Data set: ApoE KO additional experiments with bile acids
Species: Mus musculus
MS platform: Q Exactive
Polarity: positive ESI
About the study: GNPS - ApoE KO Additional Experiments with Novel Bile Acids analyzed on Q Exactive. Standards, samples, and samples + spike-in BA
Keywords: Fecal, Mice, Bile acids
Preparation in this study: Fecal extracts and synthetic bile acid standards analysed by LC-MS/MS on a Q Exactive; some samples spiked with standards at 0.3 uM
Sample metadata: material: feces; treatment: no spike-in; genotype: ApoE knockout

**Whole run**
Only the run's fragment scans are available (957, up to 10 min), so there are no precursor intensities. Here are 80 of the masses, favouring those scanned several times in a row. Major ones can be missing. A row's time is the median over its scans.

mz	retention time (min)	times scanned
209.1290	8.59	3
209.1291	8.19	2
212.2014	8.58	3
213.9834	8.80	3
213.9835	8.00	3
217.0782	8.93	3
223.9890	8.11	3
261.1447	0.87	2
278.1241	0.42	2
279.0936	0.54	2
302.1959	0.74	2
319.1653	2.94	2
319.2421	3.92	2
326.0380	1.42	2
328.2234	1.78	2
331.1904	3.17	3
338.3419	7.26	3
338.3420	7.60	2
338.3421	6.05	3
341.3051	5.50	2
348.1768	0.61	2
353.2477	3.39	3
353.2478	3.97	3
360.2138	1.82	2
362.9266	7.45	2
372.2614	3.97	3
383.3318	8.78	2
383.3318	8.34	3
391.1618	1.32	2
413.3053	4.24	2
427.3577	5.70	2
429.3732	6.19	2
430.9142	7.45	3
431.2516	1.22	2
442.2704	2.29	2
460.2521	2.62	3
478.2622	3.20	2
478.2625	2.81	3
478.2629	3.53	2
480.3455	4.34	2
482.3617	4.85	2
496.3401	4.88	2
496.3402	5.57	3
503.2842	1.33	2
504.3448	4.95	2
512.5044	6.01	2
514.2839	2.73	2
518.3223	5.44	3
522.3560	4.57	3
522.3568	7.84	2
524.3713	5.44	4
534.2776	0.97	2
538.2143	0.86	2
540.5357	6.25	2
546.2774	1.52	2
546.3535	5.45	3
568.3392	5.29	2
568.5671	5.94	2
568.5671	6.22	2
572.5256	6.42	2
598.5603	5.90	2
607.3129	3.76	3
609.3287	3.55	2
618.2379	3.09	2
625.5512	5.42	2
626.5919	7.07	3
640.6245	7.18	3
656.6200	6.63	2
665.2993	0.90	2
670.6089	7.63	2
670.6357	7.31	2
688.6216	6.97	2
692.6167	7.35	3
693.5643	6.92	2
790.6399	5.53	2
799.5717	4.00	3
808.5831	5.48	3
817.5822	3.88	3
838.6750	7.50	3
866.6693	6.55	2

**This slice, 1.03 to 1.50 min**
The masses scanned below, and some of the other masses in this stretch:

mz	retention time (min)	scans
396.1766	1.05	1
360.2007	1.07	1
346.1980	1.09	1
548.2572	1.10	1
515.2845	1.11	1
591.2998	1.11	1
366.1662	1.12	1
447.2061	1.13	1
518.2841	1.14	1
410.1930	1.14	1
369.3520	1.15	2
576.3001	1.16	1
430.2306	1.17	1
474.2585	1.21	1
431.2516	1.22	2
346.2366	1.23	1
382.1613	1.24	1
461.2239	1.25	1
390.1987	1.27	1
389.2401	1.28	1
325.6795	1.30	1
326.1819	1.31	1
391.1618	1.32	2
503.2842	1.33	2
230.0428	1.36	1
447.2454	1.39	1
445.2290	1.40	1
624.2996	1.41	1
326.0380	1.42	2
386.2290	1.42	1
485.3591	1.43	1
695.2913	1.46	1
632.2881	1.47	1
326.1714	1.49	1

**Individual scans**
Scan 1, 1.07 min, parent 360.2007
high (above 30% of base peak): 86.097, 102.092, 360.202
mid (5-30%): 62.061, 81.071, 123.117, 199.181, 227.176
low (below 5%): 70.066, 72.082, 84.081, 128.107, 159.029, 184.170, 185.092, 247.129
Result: Fragments with one fitting formula: 123.117 C9H15+, 102.092 C5H12NO+, 86.097 C5H12N+, 81.071 C6H9+. Commonly read as 86.097 (leucine or isoleucine immonium), though other structures fit. Tentative formulas, best first: C17H30NO7+ 0.26.

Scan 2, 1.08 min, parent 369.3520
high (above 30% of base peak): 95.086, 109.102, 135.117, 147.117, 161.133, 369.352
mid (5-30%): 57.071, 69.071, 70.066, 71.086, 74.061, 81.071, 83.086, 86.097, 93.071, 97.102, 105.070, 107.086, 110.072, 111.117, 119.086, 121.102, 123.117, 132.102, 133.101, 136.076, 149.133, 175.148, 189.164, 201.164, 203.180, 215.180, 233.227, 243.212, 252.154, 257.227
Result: Fragments with one fitting formula: 161.133 C12H17+, 149.133 C11H17+, 147.117 C11H15+, 136.076 C8H10NO+, 135.117 C10H15+, 133.101 C10H13+, 132.102 C6H14NO2+, 123.117 C9H15+, 121.102 C9H13+, 119.086 C9H11+, 111.117 C8H15+, 110.072 C5H8N3+, 109.102 C8H13+, 107.086 C8H11+, 105.070 C8H9+, 97.102 C7H13+, 95.086 C7H11+, 93.071 C7H9+, 86.097 C5H12N+, 83.086 C6H11+, 81.071 C6H9+, 74.061 C3H8NO+, 71.086 C5H11+, 69.071 C5H9+. Commonly read as 110.072 (histidine immonium), 86.097 (leucine or isoleucine immonium), though other structures fit.

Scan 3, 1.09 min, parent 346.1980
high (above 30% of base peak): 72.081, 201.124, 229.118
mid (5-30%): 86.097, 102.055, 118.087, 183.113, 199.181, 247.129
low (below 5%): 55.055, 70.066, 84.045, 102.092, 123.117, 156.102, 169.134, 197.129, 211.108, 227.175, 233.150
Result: C15H28N3O6+; most likely C15H27N3O6 as [M+H]+. No structure assigned.
Chance of each structure for C15H27N3O6 [M+H]+: Val-Glu-Val, CC(C)C(N)C(=O)NC(CCC(=O)O)C(=O)NC(C(=O)O)C(C)C: 0.28; Glu-Val-Val, CC(C)C(NC(=O)C(NC(=O)C(N)CCC(=O)O)C(C)C)C(=O)O: 0.10; something else: 0.62
Fragment ions: 247.129 C10H19N2O5+; 229.118 C10H17N2O4+; 227.175 C12H23N2O2+; 201.124 C9H17N2O3+; 199.181 C11H23N2O+; 183.113 C9H15N2O2+; 118.087 C5H12NO2+; 102.092 C5H12NO+; 102.055 C4H8NO2+; 86.097 C5H12N+; 84.045 C4H6NO+; 72.081 C4H10N+; 70.066 C4H8N+

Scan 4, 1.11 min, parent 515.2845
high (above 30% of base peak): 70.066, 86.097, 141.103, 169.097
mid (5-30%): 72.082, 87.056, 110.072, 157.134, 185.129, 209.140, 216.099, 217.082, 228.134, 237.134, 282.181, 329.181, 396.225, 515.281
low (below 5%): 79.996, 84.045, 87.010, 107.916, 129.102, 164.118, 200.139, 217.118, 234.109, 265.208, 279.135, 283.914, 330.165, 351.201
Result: Fragments with one fitting formula: 169.097 C8H13N2O2+, 157.134 C8H17N2O+, 141.103 C7H13N2O+, 87.056 C3H7N2O+, 86.097 C5H12N+, 72.082 C4H10N+, 70.066 C4H8N+. Commonly read as 86.097 (leucine or isoleucine immonium), 70.066 (proline immonium), though other structures fit.

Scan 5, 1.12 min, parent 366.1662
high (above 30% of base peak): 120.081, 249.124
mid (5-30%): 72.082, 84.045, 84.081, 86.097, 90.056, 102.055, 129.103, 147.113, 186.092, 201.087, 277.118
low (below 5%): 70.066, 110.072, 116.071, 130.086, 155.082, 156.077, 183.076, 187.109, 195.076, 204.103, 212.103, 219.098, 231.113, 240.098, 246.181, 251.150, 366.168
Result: C17H24N3O6+; most likely C17H23N3O6 as [M+H]+. No structure assigned.
Fragment ions: 366.168 precursor; 277.118 C14H17N2O4+; 249.124 C13H17N2O3+; 201.087 C8H13N2O4+; 186.092 C12H12NO+; 147.113 C6H15N2O2+; 130.086 C6H12NO2+; 129.103 C6H13N2O+; 120.081 C8H10N+; 102.055 C4H8NO2+; 90.056 C3H8NO2+; 86.097 C5H12N+; 84.081 C5H10N+; 84.045 C4H6NO+; 72.082 C4H10N+

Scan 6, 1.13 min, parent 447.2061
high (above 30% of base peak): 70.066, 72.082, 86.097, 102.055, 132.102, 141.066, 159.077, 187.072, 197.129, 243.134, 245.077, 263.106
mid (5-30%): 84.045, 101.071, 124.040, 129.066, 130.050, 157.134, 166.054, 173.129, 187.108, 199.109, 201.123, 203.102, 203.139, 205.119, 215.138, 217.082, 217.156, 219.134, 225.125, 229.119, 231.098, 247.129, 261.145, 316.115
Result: Fragments with one fitting formula: 173.129 C8H17N2O2+, 159.077 C6H11N2O3+, 157.134 C8H17N2O+, 141.066 C6H9N2O2+, 132.102 C6H14NO2+, 130.050 C5H8NO3+, 129.066 C5H9N2O2+, 124.040 C6H6NO2+, 102.055 C4H8NO2+, 101.071 C4H9N2O+, 86.097 C5H12N+, 84.045 C4H6NO+, 72.082 C4H10N+, 70.066 C4H8N+. Commonly read as 86.097 (leucine or isoleucine immonium), 84.045 (glutamate or glutamine fragment), 70.066 (proline immonium), though other structures fit.

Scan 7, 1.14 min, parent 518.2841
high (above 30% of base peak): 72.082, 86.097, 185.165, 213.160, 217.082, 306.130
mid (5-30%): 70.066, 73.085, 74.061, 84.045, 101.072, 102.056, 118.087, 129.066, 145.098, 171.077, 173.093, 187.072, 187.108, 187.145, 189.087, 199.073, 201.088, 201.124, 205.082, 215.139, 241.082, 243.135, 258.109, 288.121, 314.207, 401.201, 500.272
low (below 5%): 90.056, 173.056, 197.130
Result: Best ion formula, uncertain: C22H40N5O9+. This spectrum alone may not be enough to confirm it.
Fragment ions: 500.272 C22H38N5O8+; 314.207 C15H28N3O4+; 306.130 C11H20N3O7+; 258.109 C10H16N3O5+; 243.135 C11H19N2O4+; 241.082 C10H13N2O5+; 217.082 C8H13N2O5+; 215.139 C10H19N2O3+; 213.160 C11H21N2O2+; 205.082 C7H13N2O5+; 201.124 C9H17N2O3+; 201.088 C8H13N2O4+; 199.073 C8H11N2O4+; 197.130 C10H17N2O2+; 189.087 C7H13N2O4+; 187.145 C9H19N2O2+; 187.108 C8H15N2O3+; 187.072 C7H11N2O4+; 185.165 C10H21N2O+; 173.093 C7H13N2O3+; 173.056 C6H9N2O4+; 171.077 C7H11N2O3+; 145.098 C6H13N2O2+; 129.066 C5H9N2O2+; 118.087 C5H12NO2+; 102.056 C4H8NO2+; 101.072 C4H9N2O+; 90.056 C3H8NO2+; 86.097 C5H12N+; 84.045 C4H6NO+; 74.061 C3H8NO+; 72.082 C4H10N+; 70.066 C4H8N+

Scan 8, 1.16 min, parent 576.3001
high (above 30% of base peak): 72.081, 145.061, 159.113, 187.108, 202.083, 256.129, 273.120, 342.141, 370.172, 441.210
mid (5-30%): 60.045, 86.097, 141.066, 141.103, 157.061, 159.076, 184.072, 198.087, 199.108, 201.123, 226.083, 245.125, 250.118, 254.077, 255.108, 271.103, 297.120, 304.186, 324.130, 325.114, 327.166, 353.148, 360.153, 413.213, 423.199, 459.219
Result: Fragments with one fitting formula: 159.113 C7H15N2O2+, 159.076 C6H11N2O3+, 157.061 C6H9N2O3+, 145.061 C5H9N2O3+, 141.103 C7H13N2O+, 141.066 C6H9N2O2+, 86.097 C5H12N+, 72.081 C4H10N+.

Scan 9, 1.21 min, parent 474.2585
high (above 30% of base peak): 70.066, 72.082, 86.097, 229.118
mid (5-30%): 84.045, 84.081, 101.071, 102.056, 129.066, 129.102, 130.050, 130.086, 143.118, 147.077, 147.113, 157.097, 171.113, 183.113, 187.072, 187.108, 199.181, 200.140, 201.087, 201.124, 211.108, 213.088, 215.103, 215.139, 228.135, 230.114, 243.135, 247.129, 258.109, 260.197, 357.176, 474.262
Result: Best ion formula, uncertain: C20H36N5O8+. This spectrum alone may not be enough to confirm it.
Fragment ions: 474.262 precursor; 260.197 C12H26N3O3+; 258.109 C10H16N3O5+; 247.129 C10H19N2O5+; 230.114 C9H16N3O4+; 229.118 C10H17N2O4+; 228.135 C10H18N3O3+; 215.139 C10H19N2O3+; 215.103 C9H15N2O4+; 213.088 C9H13N2O4+; 211.108 C10H15N2O3+; 201.124 C9H17N2O3+; 201.087 C8H13N2O4+; 200.140 C9H18N3O2+; 199.181 C11H23N2O+; 187.108 C8H15N2O3+; 187.072 C7H11N2O4+; 183.113 C9H15N2O2+; 171.113 C8H15N2O2+; 157.097 C7H13N2O2+; 147.113 C6H15N2O2+; 147.077 C5H11N2O3+; 143.118 C7H15N2O+; 130.086 C6H12NO2+; 130.050 C5H8NO3+; 129.102 C6H13N2O+; 129.066 C5H9N2O2+; 102.056 C4H8NO2+; 101.071 C4H9N2O+; 86.097 C5H12N+; 84.081 C5H10N+; 84.045 C4H6NO+; 72.082 C4H10N+; 70.066 C4H8N+

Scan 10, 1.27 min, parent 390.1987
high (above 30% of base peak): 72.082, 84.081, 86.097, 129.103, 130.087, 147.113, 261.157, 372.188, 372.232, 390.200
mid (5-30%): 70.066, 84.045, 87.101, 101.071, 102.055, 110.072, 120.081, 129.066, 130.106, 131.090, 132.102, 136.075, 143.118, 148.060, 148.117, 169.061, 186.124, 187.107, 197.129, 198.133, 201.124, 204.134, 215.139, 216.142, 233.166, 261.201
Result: Losses from the precursor: H2O to 372.188, C5H7NO3 to 261.157. Tentative formulas, best first: C15H28N5O7+ 0.54. The first would be C15H27N5O7 as [M+H]+. Under C15H28N5O7+: fragments: 372.188 C15H26N5O6+, 261.157 C10H21N4O4+, 233.166 C14H21N2O+, 215.139 C10H19N2O3+, 204.134 C8H18N3O3+, 201.124 C9H17N2O3+, 197.129 C10H17N2O2+, 187.107 C8H15N2O3+, 186.124 C8H16N3O2+, 169.061 C7H9N2O3+, 148.060 C5H10NO4+, 147.113 C6H15N2O2+, 143.118 C7H15N2O+, 136.075 C8H10NO+, 132.102 C6H14NO2+, 130.087 C6H12NO2+, 129.103 C6H13N2O+, 129.066 C5H9N2O2+, 120.081 C8H10N+, 110.072 C5H8N3+, 102.055 C4H8NO2+, 101.071 C4H9N2O+, 86.097 C5H12N+, 84.081 C5H10N+, 84.045 C4H6NO+, 72.082 C4H10N+, 70.066 C4H8N+.

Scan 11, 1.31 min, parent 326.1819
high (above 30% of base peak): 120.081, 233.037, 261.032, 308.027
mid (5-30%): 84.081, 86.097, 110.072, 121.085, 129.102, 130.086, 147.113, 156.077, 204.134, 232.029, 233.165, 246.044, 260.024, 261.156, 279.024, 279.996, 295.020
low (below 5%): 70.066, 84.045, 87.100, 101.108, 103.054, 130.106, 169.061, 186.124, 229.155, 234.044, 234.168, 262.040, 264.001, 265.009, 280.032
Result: Best ion formula, uncertain: C14H24N5O4+. This spectrum alone may not be enough to confirm it.
Fragment ions: 261.156 C10H21N4O4+; 233.165 C12H19N5+•; 204.134 C8H18N3O3+; 156.077 C6H10N3O2+; 147.113 C6H15N2O2+; 130.086 C6H12NO2+; 129.102 C6H13N2O+; 120.081 C8H10N+; 110.072 C5H8N3+; 86.097 C5H12N+; 84.081 C5H10N+; 70.066 C4H8N+

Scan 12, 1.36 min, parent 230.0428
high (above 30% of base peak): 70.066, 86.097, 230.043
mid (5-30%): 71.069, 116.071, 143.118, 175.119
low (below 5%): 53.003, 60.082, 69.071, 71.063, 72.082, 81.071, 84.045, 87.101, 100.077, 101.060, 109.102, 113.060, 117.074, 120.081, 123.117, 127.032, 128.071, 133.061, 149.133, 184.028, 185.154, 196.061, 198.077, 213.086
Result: Fragments with one fitting formula: 116.071 C5H10NO2+, 84.045 C4H6NO+, 72.082 C4H10N+.

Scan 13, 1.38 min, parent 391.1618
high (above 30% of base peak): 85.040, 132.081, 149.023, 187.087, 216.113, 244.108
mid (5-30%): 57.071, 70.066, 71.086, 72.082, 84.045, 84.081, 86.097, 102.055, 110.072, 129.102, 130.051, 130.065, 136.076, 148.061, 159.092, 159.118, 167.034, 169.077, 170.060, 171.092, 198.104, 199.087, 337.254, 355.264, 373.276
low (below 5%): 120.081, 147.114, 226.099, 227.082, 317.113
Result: Likely NCC(=O)NC(Cc1c[nH]c2ccccc12)C(=O)NC(CCC(=O)O)C(=O)O or a close isomer (C18H22N4O6, [M+H]+).
Fragment ions: 317.113 C16H17N2O5+; 244.108 C13H14N3O2+; 227.082 C13H11N2O2+; 226.099 C13H12N3O+; 216.113 C12H14N3O+; 199.087 C12H11N2O+; 198.104 C12H12N3+; 187.087 C11H11N2O+; 171.092 C11H11N2+; 170.060 C11H8NO+; 169.077 C11H9N2+; 167.034 C8H7O4+; 159.118 C12H15+; 159.092 C10H11N2+; 149.023 C8H5O3+; 148.061 C5H10NO4+; 147.114 C6H15N2O2+; 136.076 C8H10NO+; 132.081 C9H10N+; 130.065 C9H8N+; 130.051 C5H8NO3+; 129.102 C6H13N2O+; 120.081 C8H10N+; 110.072 C5H8N3+; 102.055 C4H8NO2+; 86.097 C5H12N+; 85.040 C3H5N2O+; 84.081 C5H10N+; 84.045 C4H6NO+; 72.082 C4H10N+; 71.086 C5H11+; 70.066 C4H8N+; 57.071 C4H9+

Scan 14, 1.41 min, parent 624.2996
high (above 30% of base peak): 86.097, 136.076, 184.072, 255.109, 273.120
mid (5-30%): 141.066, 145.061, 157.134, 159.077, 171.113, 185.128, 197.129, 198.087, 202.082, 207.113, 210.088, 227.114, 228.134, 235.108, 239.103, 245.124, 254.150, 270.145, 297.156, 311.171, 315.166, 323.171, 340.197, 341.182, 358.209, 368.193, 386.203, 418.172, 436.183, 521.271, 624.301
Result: Fragments with one fitting formula: 171.113 C8H15N2O2+, 159.077 C6H11N2O3+, 157.134 C8H17N2O+, 145.061 C5H9N2O3+, 141.066 C6H9N2O2+, 136.076 C8H10NO+, 86.097 C5H12N+. Commonly read as 136.076 (tyrosine immonium), though other structures fit.

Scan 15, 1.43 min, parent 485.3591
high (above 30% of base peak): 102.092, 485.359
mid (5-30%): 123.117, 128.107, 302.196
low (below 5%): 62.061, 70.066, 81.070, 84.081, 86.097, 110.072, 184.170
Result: [M+H]+ of C26H48N2O6, probably CC1(C)CC(OC(=O)CCC(=O)OC2CC(C)(C)N(CCO)C(C)(C)C2)CC(C)(C)N1CCO. Likely class: Piperidines.
Chance of each structure for C26H48N2O6 [M+H]+: CC1(C)CC(OC(=O)CCC(=O)OC2CC(C)(C)N(CCO)C(C)(C)C2)CC(C)(C)N1CCO: 0.72; CCON1C(C)(C)CC(OC(=O)CCC(=O)OC2CC(C)(C)N(OCC)C(C)(C)C2)CC1(C)C: 0.04; something else: 0.24
Fragment ions: 485.359 precursor; 302.196 C15H28NO5+ from *OC(=O)CCC(=O)OC1CC(C)(C)N(CCO)C(C)(C)C1; 128.107 C7H14NO+; 123.117 C9H15+; 102.092 C5H12NO+; 84.081 C5H10N+ tetrahydropyridinium (piperidine type)

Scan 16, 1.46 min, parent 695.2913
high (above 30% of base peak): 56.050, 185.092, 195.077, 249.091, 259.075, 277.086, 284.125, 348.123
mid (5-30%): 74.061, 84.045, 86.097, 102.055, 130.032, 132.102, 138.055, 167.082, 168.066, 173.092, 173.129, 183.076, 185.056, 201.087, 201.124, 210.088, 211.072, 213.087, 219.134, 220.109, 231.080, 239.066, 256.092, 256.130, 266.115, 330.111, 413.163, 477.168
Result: Fragments with one fitting formula: 173.129 C8H17N2O2+, 173.092 C7H13N2O3+, 168.066 C8H10NO3+, 167.082 C8H11N2O2+, 138.055 C7H8NO2+, 132.102 C6H14NO2+, 102.055 C4H8NO2+, 86.097 C5H12N+, 84.045 C4H6NO+, 74.061 C3H8NO+. Commonly read as 86.097 (leucine or isoleucine immonium), though other structures fit.

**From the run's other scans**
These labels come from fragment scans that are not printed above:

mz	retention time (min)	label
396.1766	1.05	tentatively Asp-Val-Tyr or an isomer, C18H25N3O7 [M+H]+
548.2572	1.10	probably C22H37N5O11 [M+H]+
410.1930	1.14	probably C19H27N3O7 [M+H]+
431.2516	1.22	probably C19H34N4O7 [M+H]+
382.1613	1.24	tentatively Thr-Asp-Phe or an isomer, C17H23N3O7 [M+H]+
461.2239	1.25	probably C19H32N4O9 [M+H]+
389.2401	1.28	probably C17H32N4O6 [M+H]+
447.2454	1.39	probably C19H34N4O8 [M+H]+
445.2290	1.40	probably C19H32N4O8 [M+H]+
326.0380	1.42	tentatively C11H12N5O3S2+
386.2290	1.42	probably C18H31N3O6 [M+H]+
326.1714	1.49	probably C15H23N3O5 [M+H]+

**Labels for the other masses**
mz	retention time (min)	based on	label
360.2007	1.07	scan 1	unassigned
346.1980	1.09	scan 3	probably C15H27N3O6 [M+H]+
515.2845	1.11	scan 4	unassigned
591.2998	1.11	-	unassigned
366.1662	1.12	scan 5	probably C17H23N3O6 [M+H]+
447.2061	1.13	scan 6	unassigned
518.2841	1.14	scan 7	tentatively C22H40N5O9+
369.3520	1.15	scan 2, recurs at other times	unassigned (perhaps background, or a peak's tail)
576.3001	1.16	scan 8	unassigned
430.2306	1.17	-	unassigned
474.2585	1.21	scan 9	tentatively C20H36N5O8+
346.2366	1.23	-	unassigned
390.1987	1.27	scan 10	unassigned
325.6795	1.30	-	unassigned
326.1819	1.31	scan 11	tentatively C14H24N5O4+
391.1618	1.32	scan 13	likely NCC(=O)NC(Cc1c[nH]c2ccccc12)C(=O)NC(CCC(=O)O)C(=O)O or an isomer, C18H22N4O6 [M+H]+
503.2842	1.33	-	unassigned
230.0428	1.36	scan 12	unassigned
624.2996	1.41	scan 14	unassigned
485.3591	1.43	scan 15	likely CC1(C)CC(OC(=O)CCC(=O)OC2CC(C)(C)N(CCO)C(C)(C)C2)CC(C)(C)N1CCO, C26H48N2O6 [M+H]+, usually a lab contaminant
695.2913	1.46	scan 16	unassigned
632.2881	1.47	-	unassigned